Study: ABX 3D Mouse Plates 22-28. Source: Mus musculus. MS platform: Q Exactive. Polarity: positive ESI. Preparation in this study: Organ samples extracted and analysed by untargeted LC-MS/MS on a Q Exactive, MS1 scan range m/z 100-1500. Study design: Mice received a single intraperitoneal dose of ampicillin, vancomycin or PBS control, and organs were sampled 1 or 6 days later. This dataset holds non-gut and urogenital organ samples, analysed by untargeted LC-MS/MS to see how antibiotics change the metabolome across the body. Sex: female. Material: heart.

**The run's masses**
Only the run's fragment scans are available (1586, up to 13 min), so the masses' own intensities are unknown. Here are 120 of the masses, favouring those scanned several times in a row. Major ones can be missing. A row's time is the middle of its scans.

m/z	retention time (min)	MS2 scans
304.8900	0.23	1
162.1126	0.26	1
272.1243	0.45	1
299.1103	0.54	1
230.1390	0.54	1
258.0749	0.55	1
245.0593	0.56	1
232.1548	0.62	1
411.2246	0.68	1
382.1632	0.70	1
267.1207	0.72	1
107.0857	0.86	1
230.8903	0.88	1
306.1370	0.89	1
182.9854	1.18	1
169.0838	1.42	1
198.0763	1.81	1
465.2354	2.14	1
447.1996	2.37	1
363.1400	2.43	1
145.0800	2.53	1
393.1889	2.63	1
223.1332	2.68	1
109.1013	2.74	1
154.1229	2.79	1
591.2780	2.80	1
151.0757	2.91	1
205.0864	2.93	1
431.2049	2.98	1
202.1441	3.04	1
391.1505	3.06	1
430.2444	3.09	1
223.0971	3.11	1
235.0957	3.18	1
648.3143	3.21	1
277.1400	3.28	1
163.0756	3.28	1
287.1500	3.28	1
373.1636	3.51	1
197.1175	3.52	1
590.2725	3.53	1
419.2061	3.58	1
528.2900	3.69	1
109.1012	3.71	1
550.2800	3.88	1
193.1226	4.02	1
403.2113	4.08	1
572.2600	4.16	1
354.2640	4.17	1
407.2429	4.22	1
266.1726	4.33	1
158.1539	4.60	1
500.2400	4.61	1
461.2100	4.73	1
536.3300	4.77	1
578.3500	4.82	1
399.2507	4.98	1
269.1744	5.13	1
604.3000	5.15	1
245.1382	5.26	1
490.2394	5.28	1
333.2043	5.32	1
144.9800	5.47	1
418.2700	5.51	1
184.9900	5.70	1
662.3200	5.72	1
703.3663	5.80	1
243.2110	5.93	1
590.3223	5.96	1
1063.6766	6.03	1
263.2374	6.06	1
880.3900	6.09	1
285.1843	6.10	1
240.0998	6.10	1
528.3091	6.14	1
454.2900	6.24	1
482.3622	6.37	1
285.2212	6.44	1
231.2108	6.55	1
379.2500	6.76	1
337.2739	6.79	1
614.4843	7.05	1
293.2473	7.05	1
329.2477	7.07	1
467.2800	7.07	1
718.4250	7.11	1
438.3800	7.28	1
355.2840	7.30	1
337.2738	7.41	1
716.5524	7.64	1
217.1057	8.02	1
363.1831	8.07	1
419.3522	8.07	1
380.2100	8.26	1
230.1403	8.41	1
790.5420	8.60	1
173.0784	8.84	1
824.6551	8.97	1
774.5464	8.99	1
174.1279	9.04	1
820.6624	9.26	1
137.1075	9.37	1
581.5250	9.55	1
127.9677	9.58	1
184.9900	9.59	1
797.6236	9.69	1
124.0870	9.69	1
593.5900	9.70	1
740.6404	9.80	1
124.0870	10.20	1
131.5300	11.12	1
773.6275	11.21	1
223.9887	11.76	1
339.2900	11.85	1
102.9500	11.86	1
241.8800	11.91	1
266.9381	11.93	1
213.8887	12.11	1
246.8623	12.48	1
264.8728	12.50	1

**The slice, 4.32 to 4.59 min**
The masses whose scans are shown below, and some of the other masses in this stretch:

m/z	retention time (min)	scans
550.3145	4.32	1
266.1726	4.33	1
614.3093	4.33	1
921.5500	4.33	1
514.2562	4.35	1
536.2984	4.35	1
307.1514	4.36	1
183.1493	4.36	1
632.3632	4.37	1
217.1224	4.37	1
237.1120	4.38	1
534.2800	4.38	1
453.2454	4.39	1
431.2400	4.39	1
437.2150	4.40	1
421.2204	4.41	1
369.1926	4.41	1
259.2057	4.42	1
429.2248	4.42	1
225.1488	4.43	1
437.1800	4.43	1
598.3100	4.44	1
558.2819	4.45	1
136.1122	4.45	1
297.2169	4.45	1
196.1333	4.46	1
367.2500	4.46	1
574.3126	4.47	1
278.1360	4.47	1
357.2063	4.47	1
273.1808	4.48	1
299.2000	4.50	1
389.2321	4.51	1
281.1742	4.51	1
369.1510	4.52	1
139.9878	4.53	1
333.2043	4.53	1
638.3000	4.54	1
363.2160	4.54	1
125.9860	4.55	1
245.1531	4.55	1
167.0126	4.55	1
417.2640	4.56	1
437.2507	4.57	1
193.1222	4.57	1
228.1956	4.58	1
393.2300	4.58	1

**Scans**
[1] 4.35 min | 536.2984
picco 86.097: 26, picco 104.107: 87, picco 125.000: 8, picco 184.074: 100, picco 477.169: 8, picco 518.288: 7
C25H47NO9P+ fits the precursor's mass; [M+H]+ of C25H46NO9P. Structure not assigned.
Peak assignments: 86.097 C5H12N+ | 104.107 C5H14NO+ | 125.000 C2H6O4P+ | 184.074 C5H15NO4P+ | 518.288 C25H45NO8P+ (loss of H2O)

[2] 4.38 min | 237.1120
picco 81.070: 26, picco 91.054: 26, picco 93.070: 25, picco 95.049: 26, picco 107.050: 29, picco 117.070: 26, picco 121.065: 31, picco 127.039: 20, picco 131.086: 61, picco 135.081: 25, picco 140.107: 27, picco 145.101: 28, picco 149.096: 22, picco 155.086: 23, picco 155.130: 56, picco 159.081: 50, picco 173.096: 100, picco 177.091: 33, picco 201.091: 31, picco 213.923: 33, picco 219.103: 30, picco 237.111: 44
Ion C13H17O4+, likely [M+H]+ of C13H16O4; structure open. Estimated probability 0.70.
Peak assignments: 81.070 C6H9+ (loss of C7H8O4) | 91.054 C7H7+ (loss of C6H10O4) | 93.070 C7H9+ (loss of C6H8O4) | 95.049 C6H7O+ (loss of C7H10O3) | 107.050 C7H7O+ (loss of C6H10O3) | 117.070 C9H9+ (loss of C4H8O4) | 121.065 C8H9O+ (loss of C5H8O3) | 127.039 C6H7O3+ (loss of C7H10O) | 131.086 C10H11+ (loss of C3H6O4) | 135.081 C9H11O+ (loss of C4H6O3) | 145.101 C11H13+ (loss of C2H4O4) | 149.096 C10H13O+ (loss of C3H4O3) | 155.086 C12H11+ | 159.081 C11H11O+ (loss of C2H6O3) | 173.096 C12H13O+ (loss of CH2O2 + H2O) | 177.091 C11H13O2+ (loss of C2H4O2) | 201.091 C13H13O2+ (loss of 2 H2O) | 219.103 C13H15O3+ (loss of H2O) | 237.111 C13H17O4+ (precursor)

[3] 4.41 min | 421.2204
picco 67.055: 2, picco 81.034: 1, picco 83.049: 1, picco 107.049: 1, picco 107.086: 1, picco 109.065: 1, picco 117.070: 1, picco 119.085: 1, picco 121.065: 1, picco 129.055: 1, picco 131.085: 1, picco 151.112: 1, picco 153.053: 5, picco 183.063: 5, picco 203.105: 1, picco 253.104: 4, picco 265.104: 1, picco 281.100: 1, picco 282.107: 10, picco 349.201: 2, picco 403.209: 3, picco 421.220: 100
Ion formula probably C21H34NaO7+. Estimated probability 0.78.
Peak assignments: 67.055 C5H7+ | 81.034 C5H5O+ | 83.049 C5H7O+ | 107.049 C7H7O+ | 107.086 C8H11+ | 109.065 C7H9O+ | 117.070 C9H9+ | 119.085 C9H11+ | 121.065 C8H9O+ | 129.055 C6H9O3+ | 131.085 C10H11+ | 151.112 C10H15O+ | 153.053 C6H10NaO3+ | 183.063 C7H12NaO4+ | 203.105 C11H16NaO2+ | 253.104 C11H18NaO5+ (loss of C10H16O2) | 265.104 C12H18NaO5+ (loss of C9H16O2) | 281.100 C12H18NaO6+ (loss of C9H16O) | 349.201 C20H29O5+ | 403.209 C21H32NaO6+ (loss of H2O) | 421.220 C21H34NaO7+ (precursor)

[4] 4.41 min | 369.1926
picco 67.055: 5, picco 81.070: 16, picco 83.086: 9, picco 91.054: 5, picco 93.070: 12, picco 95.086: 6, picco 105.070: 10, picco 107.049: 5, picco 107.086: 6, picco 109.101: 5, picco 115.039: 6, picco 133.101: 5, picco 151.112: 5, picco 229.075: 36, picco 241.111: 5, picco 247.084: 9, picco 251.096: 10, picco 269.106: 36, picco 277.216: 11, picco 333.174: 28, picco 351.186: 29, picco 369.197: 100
Small ions: 133.101 C10H13+, 115.039 C5H7O3+, 109.101 C8H13+, 107.086 C8H11+, 105.070 C8H9+, 95.086 C7H11+, 93.070 C7H9+, 91.054 C7H7+, 83.086 C6H11+, 81.070 C6H9+, 67.055 C5H7+.

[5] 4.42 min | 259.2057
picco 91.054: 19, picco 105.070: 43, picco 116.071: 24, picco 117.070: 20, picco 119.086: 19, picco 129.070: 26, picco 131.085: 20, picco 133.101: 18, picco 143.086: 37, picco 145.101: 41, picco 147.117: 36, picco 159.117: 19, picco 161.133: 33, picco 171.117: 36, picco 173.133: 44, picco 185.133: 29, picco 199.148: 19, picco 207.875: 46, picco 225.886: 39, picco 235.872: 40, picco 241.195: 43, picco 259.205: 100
Composition C18H27O+; not identified further. Estimated probability 1.00.
Peak assignments: 91.054 C7H7+ (loss of C11H20O) | 105.070 C8H9+ (loss of C10H18O) | 117.070 C9H9+ (loss of C9H18O) | 119.086 C9H11+ (loss of C9H16O) | 129.070 C10H9+ (loss of C8H18O) | 131.085 C10H11+ (loss of C8H16O) | 133.101 C10H13+ (loss of C8H14O) | 143.086 C11H11+ (loss of C7H16O) | 145.101 C11H13+ (loss of C7H14O) | 147.117 C11H15+ (loss of C7H12O) | 159.117 C12H15+ (loss of C6H12O) | 161.133 C12H17+ (loss of C6H10O) | 171.117 C13H15+ (loss of C5H12O) | 173.133 C13H17+ (loss of C5H10O) | 185.133 C14H17+ (loss of C4H10O) | 199.148 C15H19+ (loss of C3H8O) | 241.195 C18H25+ (loss of H2O) | 259.205 C18H27O+ (precursor)

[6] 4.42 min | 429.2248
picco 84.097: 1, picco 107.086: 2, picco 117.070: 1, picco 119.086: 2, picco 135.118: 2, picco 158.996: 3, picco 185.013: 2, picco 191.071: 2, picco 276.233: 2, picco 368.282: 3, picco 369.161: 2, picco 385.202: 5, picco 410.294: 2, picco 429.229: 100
Small ions: 135.118 C10H15+, 119.086 C9H11+, 117.070 C9H9+, 107.086 C8H11+.

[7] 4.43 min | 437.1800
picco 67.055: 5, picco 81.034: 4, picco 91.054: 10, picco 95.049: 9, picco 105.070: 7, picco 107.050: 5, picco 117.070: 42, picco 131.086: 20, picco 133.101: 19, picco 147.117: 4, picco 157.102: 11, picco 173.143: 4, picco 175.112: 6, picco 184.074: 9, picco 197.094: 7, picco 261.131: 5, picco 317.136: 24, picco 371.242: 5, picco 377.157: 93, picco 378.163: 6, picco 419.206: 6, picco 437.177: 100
Ion C20H30NaO9+, likely [M+Na]+ of C20H30O9; structure open. Estimated probability 0.95.
Peak assignments: 67.055 C5H7+ | 81.034 C5H5O+ | 91.054 C7H7+ | 95.049 C6H7O+ | 105.070 C8H9+ | 107.050 C7H7O+ | 117.070 C9H9+ | 131.086 C10H11+ | 133.101 C10H13+ | 147.117 C11H15+ | 157.102 C12H13+ | 175.112 C12H15O+ | 197.094 C12H14NaO+ | 261.131 C10H22NaO6+ (loss of C10H8O3) | 317.136 C16H22NaO5+ (loss of C4H8O4) | 377.157 C18H26NaO7+ (loss of C2H4O2) | 437.177 C20H30NaO9+ (precursor)

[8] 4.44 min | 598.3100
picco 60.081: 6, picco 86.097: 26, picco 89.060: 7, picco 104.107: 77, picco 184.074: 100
Ion formula probably C28H50NNaO9P+. Another ion of the same compound would help confirm this. Estimated probability 0.52.
Peak assignments: 60.081 C3H10N+ | 86.097 C5H12N+ | 89.060 C4H9O2+ | 104.107 C5H14NO+

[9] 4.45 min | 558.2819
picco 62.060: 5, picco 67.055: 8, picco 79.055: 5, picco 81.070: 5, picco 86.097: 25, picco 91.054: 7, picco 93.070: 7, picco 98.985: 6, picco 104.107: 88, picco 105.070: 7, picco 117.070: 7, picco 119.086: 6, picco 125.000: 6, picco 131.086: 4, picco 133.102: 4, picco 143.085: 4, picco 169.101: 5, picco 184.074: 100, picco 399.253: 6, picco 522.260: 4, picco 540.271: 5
Formula candidates: C27H45NO9P+ 0.66; C29H40N3O8+ 0.18. Top candidate: [M+H]+ of C27H44NO9P. Under C27H45NO9P+: fragment formulas: 540.271 C27H43NO8P+, 522.260 C27H41NO7P+, 184.074 C5H15NO4P+, 169.101 C13H13+, 143.085 C11H11+, 133.102 C10H13+, 131.086 C10H11+, 125.000 C2H6O4P+, 119.086 C9H11+, 117.070 C9H9+, 105.070 C8H9+, 104.107 C5H14NO+, 98.985 H4O4P+, 93.070 C7H9+, 91.054 C7H7+, 86.097 C5H12N+, 81.070 C6H9+, 79.055 C6H7+, 67.055 C5H7+, 62.060 C2H8NO+.

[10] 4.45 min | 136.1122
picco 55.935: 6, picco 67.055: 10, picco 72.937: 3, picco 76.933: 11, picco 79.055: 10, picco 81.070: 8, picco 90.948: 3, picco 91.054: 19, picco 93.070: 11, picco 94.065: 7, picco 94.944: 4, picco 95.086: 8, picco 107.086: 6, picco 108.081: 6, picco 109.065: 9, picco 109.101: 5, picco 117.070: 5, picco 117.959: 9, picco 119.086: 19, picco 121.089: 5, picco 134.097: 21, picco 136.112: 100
Composition C9H14N+; not identified further. Estimated probability 0.99.
Peak assignments: 67.055 C5H7+ (loss of C4H7N) | 79.055 C6H7+ (loss of C3H7N) | 81.070 C6H9+ (loss of C3H5N) | 91.054 C7H7+ (loss of C2H7N) | 93.070 C7H9+ (loss of C2H5N) | 94.065 C6H8N+ (loss of C3H6) | 95.086 C7H11+ (loss of C2H3N) | 107.086 C8H11+ (loss of CH3N) | 108.081 C7H10N+ (loss of C2H4) | 109.101 C8H13+ (loss of HCN) | 119.086 C9H11+ (loss of NH3) | 136.112 C9H14N+ (precursor)

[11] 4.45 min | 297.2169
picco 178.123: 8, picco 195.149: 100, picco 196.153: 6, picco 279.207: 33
Composition C16H29N2O3+; not identified further. Estimated probability 0.97.
Peak assignments: 178.123 C11H16NO+ (loss of C5H13NO2) | 195.149 C11H19N2O+ (loss of C5H10O2) | 279.207 C16H27N2O2+ (loss of H2O)

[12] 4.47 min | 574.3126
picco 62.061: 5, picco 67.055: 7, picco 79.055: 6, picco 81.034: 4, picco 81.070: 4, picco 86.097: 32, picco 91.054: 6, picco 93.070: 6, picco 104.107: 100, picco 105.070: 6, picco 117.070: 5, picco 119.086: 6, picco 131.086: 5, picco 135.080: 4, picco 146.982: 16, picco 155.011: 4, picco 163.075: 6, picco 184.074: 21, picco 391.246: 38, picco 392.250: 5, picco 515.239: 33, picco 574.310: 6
Tentatively the lipid LPC 18:2;O2 (C26H50NO9P, [M+Na]+). Estimated probability 0.76.
Peak assignments: 62.061 C2H8NO+ | 67.055 C5H7+ | 79.055 C6H7+ | 81.034 C5H5O+ | 81.070 C6H9+ | 86.097 C5H12N+ | 91.054 C7H7+ | 93.070 C7H9+ | 104.107 C5H14NO+ | 105.070 C8H9+ | 117.070 C9H9+ | 119.086 C9H11+ | 131.086 C10H11+ | 135.080 C9H11O+ | 146.982 C2H5NaO4P+ | 163.075 C10H11O2+ | 391.246 C21H36NaO5+ (loss of C5H14NO4P) | 515.239 C23H41NaO9P+ (loss of C3H9N) | 574.310 C26H50NNaO9P+ (precursor)

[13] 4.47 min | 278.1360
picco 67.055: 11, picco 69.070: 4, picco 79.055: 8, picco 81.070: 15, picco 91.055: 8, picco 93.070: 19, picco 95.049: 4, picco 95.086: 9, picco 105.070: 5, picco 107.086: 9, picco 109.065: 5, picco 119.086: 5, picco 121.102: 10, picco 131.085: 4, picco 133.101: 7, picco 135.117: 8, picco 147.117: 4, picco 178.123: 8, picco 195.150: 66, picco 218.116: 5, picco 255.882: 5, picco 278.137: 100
Ion formula probably C13H21NNaO4+. A better scan would help confirm this. Estimated probability 0.67.
Peak assignments: 67.055 C5H7+ | 69.070 C5H9+ | 79.055 C6H7+ (loss of C7H14NNaO4) | 81.070 C6H9+ (loss of C7H12NNaO4) | 91.055 C7H7+ (loss of C6H14NNaO4) | 93.070 C7H9+ (loss of C6H12NNaO4) | 95.049 C6H7O+ (loss of C7H14NNaO3) | 95.086 C7H11+ (loss of C6H10NNaO4) | 105.070 C8H9+ (loss of C5H12NNaO4) | 107.086 C8H11+ (loss of C5H10NNaO4) | 109.065 C7H9O+ (loss of C6H12NNaO3) | 119.086 C9H11+ (loss of C4H10NNaO4) | 121.102 C9H13+ (loss of C4H8NNaO4) | 131.085 C10H11+ | 133.101 C10H13+ (loss of C3H8NNaO4) | 135.117 C10H15+ (loss of C3H6NNaO4) | 147.117 C11H15+ (loss of C2H6NNaO4) | 178.123 C11H16NO+ (loss of C2H5NaO3) | 218.116 C11H17NNaO2+ (loss of C2H4O2) | 278.137 C13H21NNaO4+ (precursor)

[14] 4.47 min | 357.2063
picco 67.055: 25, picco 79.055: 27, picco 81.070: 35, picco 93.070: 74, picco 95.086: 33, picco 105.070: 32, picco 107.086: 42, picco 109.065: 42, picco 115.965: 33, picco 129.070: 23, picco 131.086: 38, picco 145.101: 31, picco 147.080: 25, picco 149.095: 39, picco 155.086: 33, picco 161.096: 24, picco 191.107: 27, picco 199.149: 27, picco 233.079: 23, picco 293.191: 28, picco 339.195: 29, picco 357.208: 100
Composition C22H29O4+; not identified further. Estimated probability 1.00.
Peak assignments: 67.055 C5H7+ | 79.055 C6H7+ | 81.070 C6H9+ | 93.070 C7H9+ | 95.086 C7H11+ | 105.070 C8H9+ | 107.086 C8H11+ | 109.065 C7H9O+ | 129.070 C10H9+ | 131.086 C10H11+ | 145.101 C11H13+ | 147.080 C10H11O+ | 149.095 C10H13O+ | 155.086 C12H11+ | 161.096 C11H13O+ (loss of C11H16O3) | 191.107 C12H15O2+ (loss of C10H14O2) | 199.149 C15H19+ (loss of C7H10O4) | 293.191 C21H25O+ (loss of CH2O2 + H2O) | 339.195 C22H27O3+ (loss of H2O) | 357.208 C22H29O4+ (precursor)

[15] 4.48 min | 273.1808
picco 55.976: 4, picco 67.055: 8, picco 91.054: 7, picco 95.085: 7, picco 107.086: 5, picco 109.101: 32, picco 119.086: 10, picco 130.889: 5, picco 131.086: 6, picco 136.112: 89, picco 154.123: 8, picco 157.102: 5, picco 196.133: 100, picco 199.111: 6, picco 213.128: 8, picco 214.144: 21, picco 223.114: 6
Ion C13H25N2O4+, likely [M+NH4]+ of C13H21NO4; structure open. Estimated probability 0.94.
Peak assignments: 67.055 C5H7+ | 91.054 C7H7+ | 95.085 C7H11+ (loss of C6H14N2O4) | 107.086 C8H11+ (loss of C5H14N2O4) | 109.101 C8H13+ (loss of C5H12N2O4) | 119.086 C9H11+ | 131.086 C10H11+ | 136.112 C9H14N+ (loss of C4H11NO4) | 154.123 C9H16NO+ (loss of C4H9NO3) | 157.102 C12H13+ | 196.133 C11H18NO2+ (loss of C2H7NO2) | 214.144 C11H20NO3+ (loss of C2H5NO)

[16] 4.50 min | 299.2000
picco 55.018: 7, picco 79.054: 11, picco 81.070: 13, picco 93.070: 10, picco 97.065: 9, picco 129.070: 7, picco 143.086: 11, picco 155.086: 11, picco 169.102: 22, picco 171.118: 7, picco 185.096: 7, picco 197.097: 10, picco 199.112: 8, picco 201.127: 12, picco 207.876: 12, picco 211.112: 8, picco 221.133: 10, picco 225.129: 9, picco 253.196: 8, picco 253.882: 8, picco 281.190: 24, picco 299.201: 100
Composition C20H27O2+; not identified further. Estimated probability 1.00.
Peak assignments: 55.018 C3H3O+ | 79.054 C6H7+ | 81.070 C6H9+ | 93.070 C7H9+ | 97.065 C6H9O+ | 129.070 C10H9+ (loss of C10H18O2) | 143.086 C11H11+ (loss of C9H16O2) | 155.086 C12H11+ (loss of C8H16O2) | 169.102 C13H13+ (loss of C7H14O2) | 171.118 C13H15+ (loss of C7H12O2) | 185.096 C13H13O+ (loss of C7H14O) | 197.097 C14H13O+ (loss of C6H14O) | 199.112 C14H15O+ (loss of C6H12O) | 201.127 C14H17O+ (loss of C6H10O) | 211.112 C15H15O+ (loss of C5H12O) | 221.133 C17H17+ | 225.129 C16H17O+ (loss of C4H10O) | 253.196 C19H25+ (loss of CH2O2) | 281.190 C20H25O+ (loss of H2O) | 299.201 C20H27O2+ (precursor)

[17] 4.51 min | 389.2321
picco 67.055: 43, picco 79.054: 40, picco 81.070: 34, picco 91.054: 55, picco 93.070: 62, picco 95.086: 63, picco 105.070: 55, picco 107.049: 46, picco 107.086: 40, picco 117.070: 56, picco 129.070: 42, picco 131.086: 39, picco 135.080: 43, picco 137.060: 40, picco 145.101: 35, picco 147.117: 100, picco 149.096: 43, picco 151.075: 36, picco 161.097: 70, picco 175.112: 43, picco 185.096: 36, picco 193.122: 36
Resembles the [M+H]+ spectrum of Canrenoic acid (CC12CCC(=O)C=C1C=CC1C2CCC2(C)C1CCC2(O)CCC(=O)O, m/z 359.2217); the precursor differs by +CH2O. That gives C23H32O5 ([M+H]+). Treat the relationship as a lead only.
Peak assignments: 67.055 C5H7+ | 79.054 C6H7+ | 81.070 C6H9+ | 91.054 C7H7+ | 93.070 C7H9+ | 95.086 C7H11+ | 105.070 C8H9+ | 107.049 C7H7O+ | 107.086 C8H11+ | 117.070 C9H9+ | 129.070 C10H9+ | 131.086 C10H11+ | 135.080 C9H11O+ | 137.060 C8H9O2+ | 145.101 C11H13+ | 149.096 C10H13O+ | 151.075 C9H11O2+ | 161.097 C11H13O+ | 175.112 C12H15O+ | 185.096 C13H13O+ | 193.122 C12H17O2+ (loss of C11H16O3)

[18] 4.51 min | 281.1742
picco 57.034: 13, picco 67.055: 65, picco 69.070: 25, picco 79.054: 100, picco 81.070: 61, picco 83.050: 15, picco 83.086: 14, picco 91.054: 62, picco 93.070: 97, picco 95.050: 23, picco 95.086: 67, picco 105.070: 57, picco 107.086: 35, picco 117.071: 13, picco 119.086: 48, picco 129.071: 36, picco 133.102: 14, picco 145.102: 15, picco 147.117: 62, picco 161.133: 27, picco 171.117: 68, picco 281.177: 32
Composition C16H25O4+; not identified further. Estimated probability 1.00.
Peak assignments: 57.034 C3H5O+ | 67.055 C5H7+ | 69.070 C5H9+ | 79.054 C6H7+ | 81.070 C6H9+ | 83.050 C5H7O+ (loss of C11H18O3) | 83.086 C6H11+ (loss of C10H14O4) | 91.054 C7H7+ (loss of C9H18O4) | 93.070 C7H9+ (loss of C9H16O4) | 95.050 C6H7O+ (loss of C10H18O3) | 95.086 C7H11+ (loss of C9H14O4) | 105.070 C8H9+ (loss of C8H16O4) | 107.086 C8H11+ (loss of C8H14O4) | 117.071 C9H9+ (loss of C7H16O4) | 119.086 C9H11+ (loss of C7H14O4) | 129.071 C10H9+ | 133.102 C10H13+ (loss of C6H12O4) | 145.102 C11H13+ (loss of C5H12O4) | 147.117 C11H15+ (loss of C5H10O4) | 161.133 C12H17+ (loss of C4H8O4) | 171.117 C13H15+ | 281.177 C16H25O4+ (precursor)

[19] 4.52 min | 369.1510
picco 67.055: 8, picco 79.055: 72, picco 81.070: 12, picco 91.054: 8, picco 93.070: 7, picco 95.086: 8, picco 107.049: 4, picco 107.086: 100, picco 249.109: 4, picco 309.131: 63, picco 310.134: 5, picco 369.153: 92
Ion C16H26NaO8+, likely [M+Na]+ of C16H26O8; structure open. Estimated probability 0.93. Likely class: Carboxylic acids and derivatives.
Structure candidates for C16H26O8 [M+Na]+, most likely first: 3,6,8-triacetyloxyoctyl acetate, CC(=O)OCCC(CCC(CCOC(C)=O)OC(C)=O)OC(C)=O 0.36 | [6-acetyloxy-2,5-bis(acetyloxymethyl)hexyl] acetate, CC(=O)OCC(CCC(COC(C)=O)COC(C)=O)COC(C)=O 0.07 | (3,5,6-triacetyloxy-2-methylheptyl) acetate, CC(=O)OCC(C)C(CC(OC(C)=O)C(C)OC(C)=O)OC(C)=O 0.06 | something else 0.51
Peak assignments: 67.055 C5H7+ | 79.055 C6H7+ | 81.070 C6H9+ | 91.054 C7H7+ | 93.070 C7H9+ | 95.086 C7H11+ | 107.049 C7H7O+ | 107.086 C8H11+ | 309.131 C14H22NaO6+ (loss of C2H4O2) | 369.153 C16H26NaO8+ (precursor)

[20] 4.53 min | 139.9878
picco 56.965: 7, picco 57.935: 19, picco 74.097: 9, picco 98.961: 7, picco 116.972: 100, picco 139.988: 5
Likely inorganic or metal-containing ion. A better scan would help confirm this. Estimated probability 0.78.

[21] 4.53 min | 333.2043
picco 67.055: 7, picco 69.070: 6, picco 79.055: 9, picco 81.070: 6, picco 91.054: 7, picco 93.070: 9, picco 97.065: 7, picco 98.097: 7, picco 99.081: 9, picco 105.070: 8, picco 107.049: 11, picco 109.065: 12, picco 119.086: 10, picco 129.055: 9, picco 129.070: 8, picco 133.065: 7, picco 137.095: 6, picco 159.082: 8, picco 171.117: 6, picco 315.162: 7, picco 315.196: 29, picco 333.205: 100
Ion formula probably C18H30NaO4+. The call may need more than this one scan. Estimated probability 0.58.
Peak assignments: 67.055 C5H7+ | 69.070 C5H9+ | 79.055 C6H7+ | 81.070 C6H9+ | 91.054 C7H7+ | 93.070 C7H9+ | 97.065 C6H9O+ | 99.081 C6H11O+ | 105.070 C8H9+ | 107.049 C7H7O+ | 109.065 C7H9O+ | 119.086 C9H11+ | 129.055 C6H9O3+ | 129.070 C10H9+ | 133.065 C9H9O+ | 159.082 C11H11O+ | 171.117 C13H15+ | 333.205 C18H30NaO4+ (precursor)

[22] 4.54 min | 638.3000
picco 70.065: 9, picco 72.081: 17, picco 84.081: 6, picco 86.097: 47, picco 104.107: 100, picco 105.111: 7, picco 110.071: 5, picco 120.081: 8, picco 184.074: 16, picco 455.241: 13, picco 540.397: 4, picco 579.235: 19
Small ions: 120.081 C8H10N+, 110.071 C5H8N3+, 104.107 C5H14NO+, 86.097 C5H12N+, 84.081 C5H10N+, 72.081 C4H10N+, 70.065 C4H8N+. Commonly read as 104.107 (choline), though other structures fit.

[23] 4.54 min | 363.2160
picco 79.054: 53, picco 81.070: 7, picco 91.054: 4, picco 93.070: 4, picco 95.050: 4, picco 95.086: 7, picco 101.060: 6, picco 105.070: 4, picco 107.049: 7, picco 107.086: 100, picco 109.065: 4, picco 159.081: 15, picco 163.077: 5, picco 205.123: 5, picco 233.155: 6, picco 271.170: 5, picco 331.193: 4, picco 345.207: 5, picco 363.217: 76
Ion formula probably C21H31O5+. Estimated probability 0.69.
Peak assignments: 79.054 C6H7+ | 81.070 C6H9+ | 91.054 C7H7+ | 93.070 C7H9+ | 95.050 C6H7O+ | 95.086 C7H11+ | 101.060 C5H9O2+ | 105.070 C8H9+ | 107.049 C7H7O+ | 107.086 C8H11+ | 109.065 C7H9O+ | 159.081 C11H11O+ | 205.123 C13H17O2+ (loss of C8H14O3) | 233.155 C15H21O2+ (loss of C6H10O3) | 271.170 C18H23O2+ (loss of C3H8O3) | 345.207 C21H29O4+ (loss of H2O) | 363.217 C21H31O5+ (precursor)

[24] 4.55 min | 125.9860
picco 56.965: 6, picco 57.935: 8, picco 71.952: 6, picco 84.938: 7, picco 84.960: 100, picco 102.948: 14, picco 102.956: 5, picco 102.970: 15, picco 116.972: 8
Likely inorganic or metal-containing ion. Estimated probability 0.80.

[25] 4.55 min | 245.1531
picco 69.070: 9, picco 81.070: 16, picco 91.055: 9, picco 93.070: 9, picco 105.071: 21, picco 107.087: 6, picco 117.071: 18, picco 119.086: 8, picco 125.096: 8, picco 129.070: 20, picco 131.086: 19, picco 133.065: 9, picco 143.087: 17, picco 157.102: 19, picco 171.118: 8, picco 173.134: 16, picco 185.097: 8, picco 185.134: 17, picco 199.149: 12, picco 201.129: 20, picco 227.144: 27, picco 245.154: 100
Composition C16H21O2+; not identified further. Estimated probability 1.00.
Peak assignments: 69.070 C5H9+ (loss of C11H12O2) | 81.070 C6H9+ (loss of C10H12O2) | 91.055 C7H7+ (loss of C9H14O2) | 93.070 C7H9+ (loss of C9H12O2) | 105.071 C8H9+ (loss of C8H12O2) | 107.087 C8H11+ (loss of C8H10O2) | 117.071 C9H9+ (loss of C7H12O2) | 119.086 C9H11+ (loss of C7H10O2) | 125.096 C8H13O+ (loss of C8H8O) | 129.070 C10H9+ (loss of C6H12O2) | 131.086 C10H11+ (loss of C6H10O2) | 133.065 C9H9O+ (loss of C7H12O) | 143.087 C11H11+ (loss of C5H10O2) | 157.102 C12H13+ (loss of C4H8O2) | 173.134 C13H17+ (loss of C3H4O2) | 185.097 C13H13O+ (loss of C3H8O) | 185.134 C14H17+ (loss of C2H4O2) | 199.149 C15H19+ (loss of CH2O2) | 201.129 C14H17O+ (loss of C2H4O) | 227.144 C16H19O+ (loss of H2O) | 245.154 C16H21O2+ (precursor)

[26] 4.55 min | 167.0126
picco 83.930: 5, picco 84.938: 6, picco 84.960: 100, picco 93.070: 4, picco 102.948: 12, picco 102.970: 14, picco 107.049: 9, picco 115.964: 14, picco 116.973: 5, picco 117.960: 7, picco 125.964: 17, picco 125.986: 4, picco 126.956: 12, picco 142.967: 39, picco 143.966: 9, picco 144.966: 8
Likely inorganic or metal-containing ion. Estimated probability 0.80.

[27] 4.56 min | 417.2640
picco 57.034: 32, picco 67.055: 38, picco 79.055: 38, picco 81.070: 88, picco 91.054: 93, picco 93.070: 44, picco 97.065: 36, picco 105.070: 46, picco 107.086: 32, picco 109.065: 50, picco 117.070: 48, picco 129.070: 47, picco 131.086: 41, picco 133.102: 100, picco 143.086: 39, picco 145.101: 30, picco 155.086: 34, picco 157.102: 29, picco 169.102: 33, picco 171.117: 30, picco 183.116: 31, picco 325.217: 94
Composition C25H37O5+; not identified further. Estimated probability 1.00.
Peak assignments: 57.034 C3H5O+ | 67.055 C5H7+ | 79.055 C6H7+ | 81.070 C6H9+ | 91.054 C7H7+ | 93.070 C7H9+ | 97.065 C6H9O+ | 105.070 C8H9+ | 107.086 C8H11+ | 109.065 C7H9O+ | 117.070 C9H9+ | 129.070 C10H9+ | 131.086 C10H11+ | 133.102 C10H13+ | 143.086 C11H11+ | 145.101 C11H13+ | 155.086 C12H11+ | 157.102 C12H13+ | 169.102 C13H13+ | 171.117 C13H15+ | 183.116 C14H15+ | 325.217 C22H29O2+ (loss of C3H8O3)

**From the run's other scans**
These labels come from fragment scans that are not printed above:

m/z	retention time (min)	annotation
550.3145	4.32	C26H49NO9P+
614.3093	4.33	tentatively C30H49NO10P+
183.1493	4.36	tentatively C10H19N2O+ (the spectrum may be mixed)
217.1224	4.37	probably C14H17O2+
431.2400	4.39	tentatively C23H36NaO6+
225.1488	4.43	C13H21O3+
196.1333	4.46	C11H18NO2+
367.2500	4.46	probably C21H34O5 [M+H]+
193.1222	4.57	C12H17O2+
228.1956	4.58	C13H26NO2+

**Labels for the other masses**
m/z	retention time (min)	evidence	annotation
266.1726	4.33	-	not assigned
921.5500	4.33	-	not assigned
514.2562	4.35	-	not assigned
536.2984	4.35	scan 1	probably C25H46NO9P [M+H]+
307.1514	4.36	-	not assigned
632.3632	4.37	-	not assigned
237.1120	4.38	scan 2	probably C13H16O4 [M+H]+
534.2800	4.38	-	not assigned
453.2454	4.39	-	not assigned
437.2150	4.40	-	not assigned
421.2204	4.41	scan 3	tentatively C21H34NaO7+
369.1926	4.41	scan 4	not assigned
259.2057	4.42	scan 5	C18H27O+
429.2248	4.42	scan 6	not assigned
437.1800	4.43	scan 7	probably C20H30O9 [M+Na]+
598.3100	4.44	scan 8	tentatively C28H50NNaO9P+
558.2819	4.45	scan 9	not assigned
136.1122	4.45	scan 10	C9H14N+
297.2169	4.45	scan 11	C16H29N2O3+
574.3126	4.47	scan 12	tentatively LPC 18:2;O2, C26H50NO9P [M+Na]+
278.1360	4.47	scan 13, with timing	probably [M+Na]+ of the molecule that gives 273.1808 (C13H21NO4)
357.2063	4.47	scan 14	C22H29O4+
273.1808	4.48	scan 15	probably C13H21NO4 [M+NH4]+
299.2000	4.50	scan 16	C20H27O2+
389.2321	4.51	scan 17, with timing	probably C23H32O5 [M+H]+, though it may just be [M+Na]+ of the molecule that gives 367.2500 (C21H34O5)
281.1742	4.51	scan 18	C16H25O4+
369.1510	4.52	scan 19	probably C16H26O8 [M+Na]+
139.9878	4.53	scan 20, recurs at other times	probably an inorganic or metal-containing ion (perhaps background, or a peak's tail)
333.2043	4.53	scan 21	tentatively C18H30NaO4+
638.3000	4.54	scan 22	not assigned
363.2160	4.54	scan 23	tentatively C21H31O5+
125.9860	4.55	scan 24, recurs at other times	probably an inorganic or metal-containing ion (perhaps background, or a peak's tail)
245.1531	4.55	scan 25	C16H21O2+
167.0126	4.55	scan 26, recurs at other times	probably an inorganic or metal-containing ion (perhaps background, or a peak's tail)
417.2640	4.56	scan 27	C25H37O5+
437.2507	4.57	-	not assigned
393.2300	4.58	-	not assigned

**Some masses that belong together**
- At 4.48 min, 2 masses probably come from one molecule, C13H21NO4: 273.1808 [M+NH4]+ and 278.1360 [M+Na]+.